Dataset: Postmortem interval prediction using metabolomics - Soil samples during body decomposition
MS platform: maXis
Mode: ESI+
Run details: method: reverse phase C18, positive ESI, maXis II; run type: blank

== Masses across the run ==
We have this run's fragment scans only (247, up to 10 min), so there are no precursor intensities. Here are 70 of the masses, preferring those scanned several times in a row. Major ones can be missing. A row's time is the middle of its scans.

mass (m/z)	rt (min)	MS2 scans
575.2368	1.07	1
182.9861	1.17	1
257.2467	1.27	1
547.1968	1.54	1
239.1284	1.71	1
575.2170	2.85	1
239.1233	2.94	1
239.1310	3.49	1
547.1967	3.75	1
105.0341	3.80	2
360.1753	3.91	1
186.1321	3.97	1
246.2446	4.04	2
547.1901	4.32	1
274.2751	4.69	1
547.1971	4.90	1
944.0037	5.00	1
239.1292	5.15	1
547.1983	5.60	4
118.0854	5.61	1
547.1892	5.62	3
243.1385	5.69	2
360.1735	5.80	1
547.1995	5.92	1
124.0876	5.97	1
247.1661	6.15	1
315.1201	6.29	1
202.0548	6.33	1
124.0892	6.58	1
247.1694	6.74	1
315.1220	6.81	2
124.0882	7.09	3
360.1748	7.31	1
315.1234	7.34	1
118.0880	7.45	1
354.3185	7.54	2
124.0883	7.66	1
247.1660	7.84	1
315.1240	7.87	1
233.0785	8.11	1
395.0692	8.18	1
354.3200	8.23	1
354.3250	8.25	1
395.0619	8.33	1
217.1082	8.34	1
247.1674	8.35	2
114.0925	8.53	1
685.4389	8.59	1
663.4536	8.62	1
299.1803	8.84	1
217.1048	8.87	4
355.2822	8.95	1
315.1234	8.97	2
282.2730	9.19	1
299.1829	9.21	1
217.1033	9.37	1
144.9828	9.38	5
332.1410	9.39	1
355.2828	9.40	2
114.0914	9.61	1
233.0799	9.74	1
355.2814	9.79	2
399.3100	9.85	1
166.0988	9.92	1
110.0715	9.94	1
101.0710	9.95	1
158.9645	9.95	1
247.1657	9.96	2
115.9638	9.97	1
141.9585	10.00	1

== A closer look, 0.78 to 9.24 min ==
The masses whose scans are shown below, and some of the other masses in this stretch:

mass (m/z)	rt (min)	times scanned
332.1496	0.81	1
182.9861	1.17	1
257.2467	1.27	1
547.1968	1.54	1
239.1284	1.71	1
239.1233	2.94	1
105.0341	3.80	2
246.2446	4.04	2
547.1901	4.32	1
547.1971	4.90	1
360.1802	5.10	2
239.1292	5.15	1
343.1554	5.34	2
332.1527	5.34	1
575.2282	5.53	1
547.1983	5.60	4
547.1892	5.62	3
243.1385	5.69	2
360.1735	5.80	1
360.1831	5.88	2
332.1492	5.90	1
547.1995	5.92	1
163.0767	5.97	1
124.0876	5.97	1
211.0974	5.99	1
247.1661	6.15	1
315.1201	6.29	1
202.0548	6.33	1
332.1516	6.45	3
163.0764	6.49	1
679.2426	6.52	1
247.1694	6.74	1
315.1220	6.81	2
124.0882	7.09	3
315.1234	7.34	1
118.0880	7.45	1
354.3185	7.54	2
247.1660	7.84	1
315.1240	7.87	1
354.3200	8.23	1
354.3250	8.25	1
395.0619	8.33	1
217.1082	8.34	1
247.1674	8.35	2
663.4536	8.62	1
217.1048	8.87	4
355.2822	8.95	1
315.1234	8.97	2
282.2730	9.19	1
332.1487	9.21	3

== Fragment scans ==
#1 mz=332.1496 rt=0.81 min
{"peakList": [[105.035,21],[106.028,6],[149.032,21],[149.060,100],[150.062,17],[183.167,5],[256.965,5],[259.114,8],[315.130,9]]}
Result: Ion formula C18H22NO5+; adduct and structure open.
Peak assignments:
  149.060: C9H9O2+
  105.035: C7H5O+

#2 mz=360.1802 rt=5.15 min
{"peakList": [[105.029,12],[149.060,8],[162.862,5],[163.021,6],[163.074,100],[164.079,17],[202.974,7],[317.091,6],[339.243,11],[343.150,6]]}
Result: Tentative composition C20H26NO5+. This scan alone may not settle the call.
Peak assignments:
  343.150: C20H23O5+ (NH3 lost)
  163.074: C10H11O2+
  149.060: C9H9O2+

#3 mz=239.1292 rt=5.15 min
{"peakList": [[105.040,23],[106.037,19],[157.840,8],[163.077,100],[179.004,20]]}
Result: Ion formula C13H19O4+; adduct and structure open. This scan alone may not settle the call. Much of the strong signal is not assigned to this ion.

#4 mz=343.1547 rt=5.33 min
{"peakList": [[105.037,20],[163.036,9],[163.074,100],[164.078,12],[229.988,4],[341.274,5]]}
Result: Tentatively Di(propylene glycol) dibenzoate, CC(COCC(C)OC(=O)c1ccccc1)OC(=O)c1ccccc1 or a related isomer (C20H22O5, [M+H]+). This scan alone may not settle the call.
Peak assignments:
  163.074: C10H11O2+
Chance of each structure for C20H22O5 [M+H]+:
  Di(propylene glycol) dibenzoate, CC(COCC(C)OC(=O)c1ccccc1)OC(=O)c1ccccc1 (0.39)
  2-(2-benzoyloxypropoxy)propyl benzoate, CC(COC(=O)c1ccccc1)OCC(C)OC(=O)c1ccccc1 (0.03)
  other (0.58)

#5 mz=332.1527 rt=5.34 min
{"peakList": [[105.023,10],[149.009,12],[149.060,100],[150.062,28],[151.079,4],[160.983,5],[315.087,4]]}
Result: C18H22NO5+; most likely C18H18O5 as [M+NH4]+. No structure assigned.
Peak assignments:
  149.060: C9H9O2+
Chance of each structure for C18H18O5 [M+NH4]+:
  Diethylene glycol dibenzoate, O=C(OCCOCCOC(=O)c1ccccc1)c1ccccc1 (0.38)
  other (0.62)

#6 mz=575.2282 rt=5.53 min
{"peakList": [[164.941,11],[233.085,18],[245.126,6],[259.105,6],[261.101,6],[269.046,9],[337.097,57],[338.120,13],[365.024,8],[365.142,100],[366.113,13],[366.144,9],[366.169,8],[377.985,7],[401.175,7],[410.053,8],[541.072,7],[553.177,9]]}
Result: C31H36NaO9+; most likely C31H36O9 as [M+Na]+. No structure assigned. This scan alone may not settle the call.
Peak assignments:
  365.142: C22H21O5+
  365.024: C17H10NaO8+
  269.046: C15H9O5+
  259.105: C8H19O9+

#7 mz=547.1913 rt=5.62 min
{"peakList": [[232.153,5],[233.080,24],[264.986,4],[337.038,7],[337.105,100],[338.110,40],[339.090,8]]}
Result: Candidate ion formulas, none certain: C26H31N2O11+ 0.10. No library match.

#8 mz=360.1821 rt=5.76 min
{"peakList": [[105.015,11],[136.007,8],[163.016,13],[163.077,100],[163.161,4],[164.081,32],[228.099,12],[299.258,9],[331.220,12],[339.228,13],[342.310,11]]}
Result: Ion formula C20H26NO5+; adduct and structure open. This scan alone may not settle the call. Much of the strong signal is not assigned to this ion.

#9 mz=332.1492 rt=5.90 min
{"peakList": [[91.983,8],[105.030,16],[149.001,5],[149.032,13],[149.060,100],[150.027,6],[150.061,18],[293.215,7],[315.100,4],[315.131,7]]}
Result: Best structure, with high confidence: Diethylene glycol dibenzoate, O=C(OCCOCCOC(=O)c1ccccc1)c1ccccc1 (C18H18O5, [M+NH4]+). Likely class: Benzene and substituted derivatives. This scan alone may not settle the call.
Peak assignments:
  149.060: C9H9O2+ (piece *CCOC(=O)c1ccccc1)
Chance of each structure for C18H18O5 [M+NH4]+:
  Diethylene glycol dibenzoate, O=C(OCCOCCOC(=O)c1ccccc1)c1ccccc1 (0.91)
  other (0.09)

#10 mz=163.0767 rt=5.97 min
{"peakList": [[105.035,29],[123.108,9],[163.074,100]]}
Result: Tentative composition C10H11O2+. This scan alone may not settle the call.
Peak assignments:
  163.074: precursor
  105.035: C7H5O+ (C3H6O lost)
Chance of each structure for C10H10O2 [M+H]+:
  Benzoylacetone, CC(=O)CC(=O)c1ccccc1 (0.23)
  Allyl benzoate, C=CCOC(=O)c1ccccc1 (0.16)
  other (0.61)

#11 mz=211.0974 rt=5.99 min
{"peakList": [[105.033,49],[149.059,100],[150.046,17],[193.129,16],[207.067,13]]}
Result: Tentatively 2-(2-Hydroxyethoxy)ethyl benzoate, O=C(OCCOCCO)c1ccccc1 (C11H14O4, [M+H]+).
Peak assignments:
  149.059: C9H9O2+ (C2H6O2 lost)
  105.033: C7H5O+
Chance of each structure for C11H14O4 [M+H]+:
  2-(2-Hydroxyethoxy)ethyl benzoate, O=C(OCCOCCO)c1ccccc1 (0.55)
  2-(methoxymethoxy)ethyl benzoate, COCOCCOC(=O)c1ccccc1 (0.03)
  other (0.42)

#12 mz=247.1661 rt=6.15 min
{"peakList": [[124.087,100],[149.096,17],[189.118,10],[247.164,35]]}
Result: Tentative composition C16H23O2+. This scan alone may not settle the call.
Peak assignments:
  149.096: C10H13O+ (C6H10O lost)

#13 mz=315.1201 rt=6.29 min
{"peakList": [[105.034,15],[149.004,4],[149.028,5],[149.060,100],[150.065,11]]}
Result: [M+H]+ of C18H18O5, probably Diethylene glycol dibenzoate, O=C(OCCOCCOC(=O)c1ccccc1)c1ccccc1. This scan alone may not settle the call.
Peak assignments:
  149.060: C9H9O2+ (piece *CCOC(=O)c1ccccc1)
  105.034: C7H5O+ benzoyl
Chance of each structure for C18H18O5 [M+H]+:
  Diethylene glycol dibenzoate, O=C(OCCOCCOC(=O)c1ccccc1)c1ccccc1 (0.83)
  other (0.17)

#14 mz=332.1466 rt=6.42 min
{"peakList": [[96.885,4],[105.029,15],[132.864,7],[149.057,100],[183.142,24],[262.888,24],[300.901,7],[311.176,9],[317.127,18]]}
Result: Tentative composition C18H22NO5+. This scan alone may not settle the call. Much of the strong signal is not assigned to this ion.

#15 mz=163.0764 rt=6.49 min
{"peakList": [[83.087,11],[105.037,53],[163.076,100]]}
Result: Ion formula C10H11O2+; adduct and structure open. This scan alone may not settle the call.

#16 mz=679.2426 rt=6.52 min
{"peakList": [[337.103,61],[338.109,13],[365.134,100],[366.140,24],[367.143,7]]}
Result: Candidate ion formulas, none certain: C29H43O18+ 0.37. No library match.

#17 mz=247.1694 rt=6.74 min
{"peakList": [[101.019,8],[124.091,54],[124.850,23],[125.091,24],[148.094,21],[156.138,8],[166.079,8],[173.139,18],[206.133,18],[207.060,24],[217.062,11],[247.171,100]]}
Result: Tentative composition C16H23O2+. This scan alone may not settle the call. Much of the strong signal is not assigned to this ion.

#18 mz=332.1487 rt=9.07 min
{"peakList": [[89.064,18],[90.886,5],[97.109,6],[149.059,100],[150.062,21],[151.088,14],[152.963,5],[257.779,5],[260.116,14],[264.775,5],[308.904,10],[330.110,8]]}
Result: Ion formula C18H22NO5+; adduct and structure open.
Peak assignments:
  149.059: C9H9O2+

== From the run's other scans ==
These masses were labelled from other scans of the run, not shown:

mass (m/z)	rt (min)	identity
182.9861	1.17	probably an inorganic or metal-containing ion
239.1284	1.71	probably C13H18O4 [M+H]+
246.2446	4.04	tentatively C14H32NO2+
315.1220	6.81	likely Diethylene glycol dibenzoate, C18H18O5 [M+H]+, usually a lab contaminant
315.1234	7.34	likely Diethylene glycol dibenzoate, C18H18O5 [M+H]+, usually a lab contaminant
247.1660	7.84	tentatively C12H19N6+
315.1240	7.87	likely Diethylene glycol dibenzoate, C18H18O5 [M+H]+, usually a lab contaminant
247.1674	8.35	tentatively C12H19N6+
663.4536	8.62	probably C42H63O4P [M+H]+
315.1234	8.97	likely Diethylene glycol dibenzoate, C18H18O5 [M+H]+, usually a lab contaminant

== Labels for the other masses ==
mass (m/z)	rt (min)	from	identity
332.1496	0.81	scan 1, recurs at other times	C18H22NO5+ (perhaps background, or a peak's tail)
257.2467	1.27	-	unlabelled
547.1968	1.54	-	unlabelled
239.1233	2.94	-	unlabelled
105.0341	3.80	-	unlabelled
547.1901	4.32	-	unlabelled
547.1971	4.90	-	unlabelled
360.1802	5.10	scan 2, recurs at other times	tentatively C20H26NO5+ (perhaps background, or a peak's tail)
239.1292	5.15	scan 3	probably C13H19O4+ (the spectrum may be mixed)
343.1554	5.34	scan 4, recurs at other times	tentatively Di(propylene glycol) dibenzoate or an isomer, C20H22O5 [M+H]+, usually a lab contaminant (perhaps background, or a peak's tail)
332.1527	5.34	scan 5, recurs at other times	probably C18H18O5 [M+NH4]+ (perhaps background, or a peak's tail)
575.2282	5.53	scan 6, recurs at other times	probably C31H36O9 [M+Na]+ (perhaps background, or a peak's tail)
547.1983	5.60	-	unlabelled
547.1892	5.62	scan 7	unlabelled
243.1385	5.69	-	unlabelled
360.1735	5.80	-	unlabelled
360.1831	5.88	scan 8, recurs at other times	probably C20H26NO5+ (the spectrum may be mixed) (perhaps background, or a peak's tail)
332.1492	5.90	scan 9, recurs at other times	likely Diethylene glycol dibenzoate, C18H18O5 [M+NH4]+, usually a lab contaminant (perhaps background, or a peak's tail)
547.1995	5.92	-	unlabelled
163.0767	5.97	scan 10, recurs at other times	tentatively C10H11O2+ (perhaps background, or a peak's tail)
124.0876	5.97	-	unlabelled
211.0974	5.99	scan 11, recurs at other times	tentatively 2-(2-Hydroxyethoxy)ethyl benzoate, C11H14O4 [M+H]+, usually a lab contaminant (perhaps background, or a peak's tail)
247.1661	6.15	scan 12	tentatively C16H23O2+
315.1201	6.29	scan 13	likely Diethylene glycol dibenzoate, C18H18O5 [M+H]+, usually a lab contaminant
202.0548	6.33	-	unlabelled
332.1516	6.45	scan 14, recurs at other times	tentatively C18H22NO5+ (the spectrum may be mixed) (perhaps background, or a peak's tail)
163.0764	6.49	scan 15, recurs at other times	probably C10H11O2+ (perhaps background, or a peak's tail)
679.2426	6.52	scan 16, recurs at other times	unlabelled (perhaps background, or a peak's tail)
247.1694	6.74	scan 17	tentatively C16H23O2+ (the spectrum may be mixed)
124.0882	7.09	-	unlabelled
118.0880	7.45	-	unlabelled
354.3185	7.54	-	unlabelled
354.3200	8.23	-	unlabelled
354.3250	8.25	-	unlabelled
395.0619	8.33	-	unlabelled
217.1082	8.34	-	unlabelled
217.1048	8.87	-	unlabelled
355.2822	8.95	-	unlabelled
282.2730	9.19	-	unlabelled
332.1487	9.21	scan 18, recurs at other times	C18H22NO5+ (perhaps background, or a peak's tail)